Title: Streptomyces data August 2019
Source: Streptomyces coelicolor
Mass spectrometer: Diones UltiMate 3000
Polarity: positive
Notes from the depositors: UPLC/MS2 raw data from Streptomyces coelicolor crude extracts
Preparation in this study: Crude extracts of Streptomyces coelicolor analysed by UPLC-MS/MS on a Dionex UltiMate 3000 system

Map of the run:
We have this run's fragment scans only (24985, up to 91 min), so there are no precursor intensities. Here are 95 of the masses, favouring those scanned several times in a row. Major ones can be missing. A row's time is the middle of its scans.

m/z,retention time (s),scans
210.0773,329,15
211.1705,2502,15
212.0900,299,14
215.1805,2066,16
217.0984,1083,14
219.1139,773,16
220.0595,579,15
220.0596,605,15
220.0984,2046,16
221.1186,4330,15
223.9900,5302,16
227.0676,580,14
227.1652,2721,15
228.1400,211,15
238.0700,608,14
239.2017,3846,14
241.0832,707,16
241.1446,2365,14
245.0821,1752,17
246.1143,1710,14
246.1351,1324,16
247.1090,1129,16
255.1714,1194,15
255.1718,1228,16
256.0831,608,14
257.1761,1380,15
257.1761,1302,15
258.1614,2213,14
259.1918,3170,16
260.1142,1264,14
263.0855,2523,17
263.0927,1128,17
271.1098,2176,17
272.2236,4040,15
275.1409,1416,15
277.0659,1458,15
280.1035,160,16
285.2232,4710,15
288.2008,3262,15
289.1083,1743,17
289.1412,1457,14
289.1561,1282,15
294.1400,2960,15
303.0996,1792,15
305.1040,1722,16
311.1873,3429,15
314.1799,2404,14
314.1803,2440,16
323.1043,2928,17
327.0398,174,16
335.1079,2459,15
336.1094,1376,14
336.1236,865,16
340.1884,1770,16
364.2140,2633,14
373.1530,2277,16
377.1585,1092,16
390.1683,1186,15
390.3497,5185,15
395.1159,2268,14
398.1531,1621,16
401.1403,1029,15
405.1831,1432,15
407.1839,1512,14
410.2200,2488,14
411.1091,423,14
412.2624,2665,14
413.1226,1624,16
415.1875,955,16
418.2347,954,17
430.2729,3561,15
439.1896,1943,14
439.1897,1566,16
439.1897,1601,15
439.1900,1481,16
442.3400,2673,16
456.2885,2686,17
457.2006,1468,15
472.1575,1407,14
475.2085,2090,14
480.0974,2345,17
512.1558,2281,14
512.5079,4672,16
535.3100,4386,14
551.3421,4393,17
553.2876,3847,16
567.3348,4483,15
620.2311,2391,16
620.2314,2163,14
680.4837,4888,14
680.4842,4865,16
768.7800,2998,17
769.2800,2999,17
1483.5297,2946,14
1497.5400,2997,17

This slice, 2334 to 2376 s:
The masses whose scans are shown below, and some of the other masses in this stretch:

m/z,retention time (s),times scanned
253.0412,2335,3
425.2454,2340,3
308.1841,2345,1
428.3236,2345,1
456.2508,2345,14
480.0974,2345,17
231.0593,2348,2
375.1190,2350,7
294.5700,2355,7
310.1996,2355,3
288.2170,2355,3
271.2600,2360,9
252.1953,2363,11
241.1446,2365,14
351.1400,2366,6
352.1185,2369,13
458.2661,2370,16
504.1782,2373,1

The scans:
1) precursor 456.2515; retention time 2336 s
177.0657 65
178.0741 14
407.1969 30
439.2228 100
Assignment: Composition C25H34N3O5+; not identified further. (p = 0.98).
Annotated peaks:
  m/z 439.2228 C25H31N2O5+ (NH3 lost)
  m/z 407.1969 C24H27N2O4+
  m/z 178.0741 C9H10N2O2+•
  m/z 177.0657 C9H9N2O2+

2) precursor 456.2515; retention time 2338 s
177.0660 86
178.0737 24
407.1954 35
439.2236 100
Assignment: Composition C25H34N3O5+; not identified further. (p = 0.99).
Annotated peaks:
  m/z 439.2236 C25H31N2O5+ (NH3 lost)
  m/z 407.1954 C24H27N2O4+
  m/z 178.0737 C9H10N2O2+•
  m/z 177.0660 C9H9N2O2+

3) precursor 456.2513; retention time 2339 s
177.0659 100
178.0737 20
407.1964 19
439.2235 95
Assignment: Composition C25H34N3O5+; not identified further. (p = 0.99).
Annotated peaks:
  m/z 439.2235 C25H31N2O5+ (NH3 lost)
  m/z 407.1964 C24H27N2O4+
  m/z 178.0737 C9H10N2O2+•
  m/z 177.0659 C9H9N2O2+

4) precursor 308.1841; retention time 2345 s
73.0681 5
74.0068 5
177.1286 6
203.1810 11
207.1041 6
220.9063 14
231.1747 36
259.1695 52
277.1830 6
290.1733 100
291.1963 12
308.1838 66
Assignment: Composition C15H27NNaO4+; not identified further. Another ion of the same compound would help confirm this.

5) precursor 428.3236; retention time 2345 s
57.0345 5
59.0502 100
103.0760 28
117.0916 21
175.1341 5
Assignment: Likely formula C20H42O8 ([M+NH4]+, ion C20H46NO8+). (p = 0.97). Class: Organooxygen compounds.
Ranked candidates for C20H42O8 [M+NH4]+:
  CC(O)COC(C)COC(C)COC(C)COC(C)COC(C)COCCO (in silico) 13%
  CC(CO)OCC(C)OCC(C)OCC(C)OCC(C)OCC(C)OCCO (in silico) 4%
  something else 83%
Annotated peaks:
  m/z 175.1341 C9H19O3+
  m/z 117.0916 C6H13O2+
  m/z 103.0760 C5H11O2+
  m/z 59.0502 C3H7O+
  m/z 57.0345 C3H5O+

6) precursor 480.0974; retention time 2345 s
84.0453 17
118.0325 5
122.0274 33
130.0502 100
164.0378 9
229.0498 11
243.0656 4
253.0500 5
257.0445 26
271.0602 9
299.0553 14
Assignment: Formula candidates: C21H22NO10S+, score 0.57. If C21H22NO10S+: fragment formulas: 299.0553 C16H11O6+, 271.0602 C15H11O5+, 257.0445 C14H9O5+, 253.0500 C15H9O4+, 243.0656 C14H11O4+, 229.0498 C13H9O4+, 164.0378 C5H10NO3S+.

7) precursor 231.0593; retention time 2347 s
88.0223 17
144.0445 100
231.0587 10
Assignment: Tentatively 3-(4,5-dihydro-1,3-thiazole-2-carbonyl)-1H-indole, O=C(C1=NCCS1)c1c[nH]c2ccccc12 (C12H10N2OS, [M+H]+). (p = 0.56). Class: Indoles and derivatives.
Ranked candidates for C12H10N2OS [M+H]+:
  3-(4,5-dihydro-1,3-thiazole-2-carbonyl)-1H-indole, O=C(C1=NCCS1)c1c[nH]c2ccccc12 56%
  something else 44%
Annotated peaks:
  m/z 231.0587 precursor
  m/z 144.0445 C9H6NO+ (C3H5NS lost)
  m/z 88.0223 C3H6NS+

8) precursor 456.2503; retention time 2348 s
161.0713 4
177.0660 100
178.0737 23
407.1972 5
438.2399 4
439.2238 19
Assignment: Composition C25H34N3O5+; not identified further. (p = 0.99).
Annotated peaks:
  m/z 439.2238 C25H31N2O5+ (NH3 lost)
  m/z 438.2399 C25H32N3O4+ (H2O lost)
  m/z 407.1972 C24H27N2O4+
  m/z 178.0737 C9H10N2O2+•
  m/z 177.0660 C9H9N2O2+
  m/z 161.0713 C9H9N2O+

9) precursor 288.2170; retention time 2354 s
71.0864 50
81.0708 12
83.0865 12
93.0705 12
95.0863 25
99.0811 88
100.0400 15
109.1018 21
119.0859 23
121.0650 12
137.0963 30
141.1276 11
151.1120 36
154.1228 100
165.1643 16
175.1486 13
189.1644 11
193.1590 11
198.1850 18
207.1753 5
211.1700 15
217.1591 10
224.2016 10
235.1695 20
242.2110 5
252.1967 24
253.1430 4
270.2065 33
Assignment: Tentative composition C15H30NO4+. This scan alone may not settle the call. (p = 0.77).
Annotated peaks:
  m/z 270.2065 C15H28NO3+ (H2O lost)
  m/z 252.1967 C15H26NO2+ (2 H2O lost)
  m/z 242.2110 C14H28NO2+ (CH2O2 lost)
  m/z 235.1695 C15H23O2+ (2 H2O + NH3 lost)
  m/z 224.2016 C14H26NO+ (CH2O2 + H2O lost)
  m/z 217.1591 C15H21O+
  m/z 211.1700 C13H23O2+ (C2H7NO2 lost)
  m/z 207.1753 C14H23O+
  m/z 198.1850 C12H24NO+ (C3H6O3 lost)
  m/z 193.1590 C13H21O+
  m/z 189.1644 C14H21+
  m/z 175.1486 C13H19+
  m/z 165.1643 C12H21+
  m/z 154.1228 C9H16NO+
  m/z 151.1120 C10H15O+
  m/z 141.1276 C9H17O+
  m/z 137.0963 C9H13O+
  m/z 121.0650 C8H9O+
  m/z 119.0859 C9H11+
  m/z 109.1018 C8H13+
  m/z 100.0400 C4H6NO2+
  m/z 99.0811 C6H11O+
  m/z 95.0863 C7H11+
  m/z 93.0705 C7H9+
  m/z 83.0865 C6H11+
  m/z 81.0708 C6H9+
  m/z 71.0864 C5H11+

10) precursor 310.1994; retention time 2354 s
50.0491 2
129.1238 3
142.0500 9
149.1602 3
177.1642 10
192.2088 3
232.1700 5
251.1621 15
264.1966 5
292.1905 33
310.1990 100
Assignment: Tentative composition C15H29NNaO4+. Another ion of the same compound would help confirm this. (p = 0.70).
Annotated peaks:
  m/z 310.1990 precursor
  m/z 292.1905 C15H27NNaO3+ (H2O lost)
  m/z 251.1621 C13H24NaO3+ (C2H5NO lost)
  m/z 232.1700 C15H22NO+
  m/z 177.1642 C13H21+
  m/z 142.0500 C6H8NO3+

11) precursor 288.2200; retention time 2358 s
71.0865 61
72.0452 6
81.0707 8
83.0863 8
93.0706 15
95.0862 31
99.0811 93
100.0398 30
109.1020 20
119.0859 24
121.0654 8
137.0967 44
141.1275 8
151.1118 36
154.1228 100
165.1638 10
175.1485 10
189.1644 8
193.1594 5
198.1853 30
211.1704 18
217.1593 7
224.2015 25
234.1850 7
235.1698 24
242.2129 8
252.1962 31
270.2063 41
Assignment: Tentative composition C15H30NO4+. (p = 0.83).
Annotated peaks:
  m/z 270.2063 C15H28NO3+ (H2O lost)
  m/z 252.1962 C15H26NO2+ (2 H2O lost)
  m/z 242.2129 C14H28NO2+ (CH2O2 lost)
  m/z 235.1698 C15H23O2+ (2 H2O + NH3 lost)
  m/z 234.1850 C15H24NO+ (3 H2O lost)
  m/z 224.2015 C14H26NO+ (CH2O2 + H2O lost)
  m/z 217.1593 C15H21O+
  m/z 211.1704 C13H23O2+ (C2H7NO2 lost)
  m/z 198.1853 C12H24NO+ (C3H6O3 lost)
  m/z 193.1594 C13H21O+
  m/z 189.1644 C14H21+
  m/z 175.1485 C13H19+
  m/z 165.1638 C12H21+
  m/z 154.1228 C9H16NO+
  m/z 151.1118 C10H15O+
  m/z 141.1275 C9H17O+
  m/z 137.0967 C9H13O+
  m/z 121.0654 C8H9O+
  m/z 119.0859 C9H11+
  m/z 109.1020 C8H13+
  m/z 100.0398 C4H6NO2+
  m/z 99.0811 C6H11O+
  m/z 95.0862 C7H11+
  m/z 93.0706 C7H9+
  m/z 83.0863 C6H11+
  m/z 81.0707 C6H9+
  m/z 72.0452 C3H6NO+
  m/z 71.0865 C5H11+

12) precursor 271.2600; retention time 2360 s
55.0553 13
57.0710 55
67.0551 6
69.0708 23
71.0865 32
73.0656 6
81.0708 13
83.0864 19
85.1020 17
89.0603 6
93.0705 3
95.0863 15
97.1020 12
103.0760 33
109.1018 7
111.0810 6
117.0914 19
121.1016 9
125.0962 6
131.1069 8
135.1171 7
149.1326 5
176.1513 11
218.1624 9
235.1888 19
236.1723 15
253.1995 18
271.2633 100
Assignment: Fragments with one fitting formula: 71.0865 C5H11+, 69.0708 C5H9+, 67.0551 C5H7+, 57.0710 C4H9+, 55.0553 C4H7+.

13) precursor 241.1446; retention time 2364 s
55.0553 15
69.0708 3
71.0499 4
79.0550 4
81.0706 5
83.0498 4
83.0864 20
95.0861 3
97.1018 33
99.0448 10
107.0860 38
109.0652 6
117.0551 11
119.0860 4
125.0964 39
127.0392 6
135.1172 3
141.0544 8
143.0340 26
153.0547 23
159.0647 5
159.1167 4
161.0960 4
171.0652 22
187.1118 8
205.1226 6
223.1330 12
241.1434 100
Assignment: Composition C13H21O4+; not identified further. (p = 0.99).
Annotated peaks:
  m/z 241.1434 precursor
  m/z 223.1330 C13H19O3+ (H2O lost)
  m/z 205.1226 C13H17O2+ (2 H2O lost)
  m/z 187.1118 C13H15O+ (3 H2O lost)
  m/z 171.0652 C8H11O4+ (C5H10 lost)
  m/z 161.0960 C11H13O+
  m/z 159.1167 C12H15+
  m/z 159.0647 C7H11O4+ (C6H10 lost)
  m/z 153.0547 C8H9O3+ (C5H12O lost)
  m/z 143.0340 C6H7O4+ (C7H14 lost)
  m/z 141.0544 C7H9O3+
  m/z 135.1172 C10H15+
  m/z 127.0392 C6H7O3+
  m/z 125.0964 C8H13O+
  m/z 119.0860 C9H11+
  m/z 117.0551 C5H9O3+
  m/z 109.0652 C7H9O+
  m/z 107.0860 C8H11+
  m/z 99.0448 C5H7O2+
  m/z 97.1018 C7H13+
  m/z 95.0861 C7H11+
  m/z 83.0864 C6H11+
  m/z 83.0498 C5H7O+
  m/z 81.0706 C6H9+
  m/z 79.0550 C6H7+
  m/z 71.0499 C4H7O+
  m/z 69.0708 C5H9+
  m/z 55.0553 C4H7+

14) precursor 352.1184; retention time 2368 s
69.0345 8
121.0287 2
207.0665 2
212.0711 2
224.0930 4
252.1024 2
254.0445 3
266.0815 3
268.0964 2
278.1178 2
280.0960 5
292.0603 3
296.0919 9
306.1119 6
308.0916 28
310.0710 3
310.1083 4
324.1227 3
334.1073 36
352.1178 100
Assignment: Likely formula C20H17NO5 ([M+H]+, ion C20H18NO5+). (p = 0.73).
Annotated peaks:
  m/z 352.1178 precursor
  m/z 334.1073 C20H16NO4+ (H2O lost)
  m/z 324.1227 C19H18NO4+ (CO lost)
  m/z 310.1083 C18H16NO4+ (C2H2O lost)
  m/z 310.0710 C17H12NO5+ (C3H6 lost)
  m/z 308.0916 C18H14NO4+ (C2H4O lost)
  m/z 306.1119 C19H16NO3+ (CH2O2 lost)
  m/z 296.0919 C17H14NO4+ (C3H4O lost)
  m/z 292.0603 C17H10NO4+ (C3H8O lost)
  m/z 280.0960 C17H14NO3+ (C3H4O2 lost)
  m/z 278.1178 C18H16NO2+ (C2H2O3 lost)
  m/z 268.0964 C16H14NO3+ (C4H4O2 lost)
  m/z 266.0815 C16H12NO3+ (C4H6O2 lost)
  m/z 254.0445 C14H8NO4+ (C6H10O lost)
  m/z 252.1024 C16H14NO2+
  m/z 212.0711 C13H10NO2+
  m/z 207.0665 C11H11O4+
  m/z 121.0287 C7H5O2+
  m/z 69.0345 C4H5O+

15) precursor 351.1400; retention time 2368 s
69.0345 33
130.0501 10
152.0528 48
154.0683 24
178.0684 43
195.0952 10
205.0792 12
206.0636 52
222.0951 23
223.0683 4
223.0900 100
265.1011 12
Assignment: Precursor loses C5H7NO3 to 222.0951. Fragments with one fitting formula: 130.0501 C5H8NO3+, 69.0345 C4H5O+. Formula candidates: C17H23N2O4S+, score 0.25.

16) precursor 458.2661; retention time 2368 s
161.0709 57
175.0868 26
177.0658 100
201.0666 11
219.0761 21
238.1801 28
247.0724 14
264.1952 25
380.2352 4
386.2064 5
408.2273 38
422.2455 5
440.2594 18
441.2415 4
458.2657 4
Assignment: Formula candidates: C25H36N3O5+, score 0.70. If right, neutral C25H35N3O5, [M+H]+. If C25H36N3O5+: peaks explained: 441.2415 C25H33N2O5+, 422.2455 C25H32N3O3+, 408.2273 C24H30N3O3+, 386.2064 C21H28N3O4+, 380.2352 C23H30N3O2+, 264.1952 C16H26NO2+, 247.0724 C12H11N2O4+, 238.1801 C14H24NO2+, 219.0761 C11H11N2O3+, 201.0666 C11H9N2O2+, 177.0658 C9H9N2O2+, 175.0868 C10H11N2O+, 161.0709 C9H9N2O+.

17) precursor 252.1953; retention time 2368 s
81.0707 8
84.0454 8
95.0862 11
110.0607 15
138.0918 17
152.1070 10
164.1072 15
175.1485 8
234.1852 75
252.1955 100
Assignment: Tentative composition C15H26NO2+. (p = 0.78).
Annotated peaks:
  m/z 252.1955 precursor
  m/z 234.1852 C15H24NO+ (H2O lost)
  m/z 175.1485 C13H19+ (C2H7NO2 lost)
  m/z 164.1072 C10H14NO+ (C5H12O lost)
  m/z 152.1070 C9H14NO+
  m/z 138.0918 C8H12NO+
  m/z 110.0607 C6H8NO+
  m/z 95.0862 C7H11+
  m/z 84.0454 C4H6NO+
  m/z 81.0707 C6H9+

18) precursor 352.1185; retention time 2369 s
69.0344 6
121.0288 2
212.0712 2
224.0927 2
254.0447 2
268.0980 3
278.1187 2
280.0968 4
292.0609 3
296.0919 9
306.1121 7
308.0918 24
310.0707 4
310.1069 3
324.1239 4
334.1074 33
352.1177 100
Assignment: Likely formula C20H17NO5 ([M+H]+, ion C20H18NO5+). (p = 0.73).
Annotated peaks:
  m/z 352.1177 precursor
  m/z 334.1074 C20H16NO4+ (H2O lost)
  m/z 324.1239 C19H18NO4+ (CO lost)
  m/z 310.1069 C18H16NO4+ (C2H2O lost)
  m/z 310.0707 C17H12NO5+ (C3H6 lost)
  m/z 308.0918 C18H14NO4+ (C2H4O lost)
  m/z 306.1121 C19H16NO3+ (CH2O2 lost)
  m/z 296.0919 C17H14NO4+ (C3H4O lost)
  m/z 292.0609 C17H10NO4+ (C3H8O lost)
  m/z 280.0968 C17H14NO3+ (C3H4O2 lost)
  m/z 278.1187 C18H16NO2+ (C2H2O3 lost)
  m/z 268.0980 C16H14NO3+ (C4H4O2 lost)
  m/z 254.0447 C14H8NO4+ (C6H10O lost)
  m/z 212.0712 C13H10NO2+
  m/z 121.0288 C7H5O2+
  m/z 69.0344 C4H5O+

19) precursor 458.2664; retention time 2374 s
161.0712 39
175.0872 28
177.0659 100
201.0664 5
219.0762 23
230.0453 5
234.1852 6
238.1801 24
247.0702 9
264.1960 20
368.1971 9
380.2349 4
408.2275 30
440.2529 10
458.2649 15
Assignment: Precursor loses H2O to 440.2529. Formula candidates: C21H42NNaO6P+, score 0.12.

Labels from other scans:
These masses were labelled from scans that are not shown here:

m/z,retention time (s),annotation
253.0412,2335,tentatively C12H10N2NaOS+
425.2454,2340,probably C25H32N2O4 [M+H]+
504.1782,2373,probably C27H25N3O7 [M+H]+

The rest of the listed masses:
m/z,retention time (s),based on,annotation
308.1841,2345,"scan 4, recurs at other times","probably C15H27NNaO4+ (perhaps background, or a peak's tail)"
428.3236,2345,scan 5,probably C20H42O8 [M+NH4]+
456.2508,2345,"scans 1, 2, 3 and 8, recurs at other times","C25H34N3O5+ (perhaps background, or a peak's tail)"
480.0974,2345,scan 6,no label
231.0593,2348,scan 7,"tentatively 3-(4,5-dihydro-1,3-thiazole-2-carbonyl)-1H-indole, C12H10N2OS [M+H]+"
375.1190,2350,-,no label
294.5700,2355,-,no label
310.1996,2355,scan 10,tentatively C15H29NNaO4+
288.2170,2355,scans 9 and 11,tentatively C15H30NO4+
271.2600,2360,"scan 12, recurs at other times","no label (perhaps background, or a peak's tail)"
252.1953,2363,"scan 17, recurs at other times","tentatively C15H26NO2+ (perhaps background, or a peak's tail)"
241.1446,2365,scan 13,C13H21O4+
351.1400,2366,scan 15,no label
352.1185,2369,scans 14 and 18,probably C20H17NO5 [M+H]+
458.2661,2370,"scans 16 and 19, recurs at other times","no label (perhaps background, or a peak's tail)"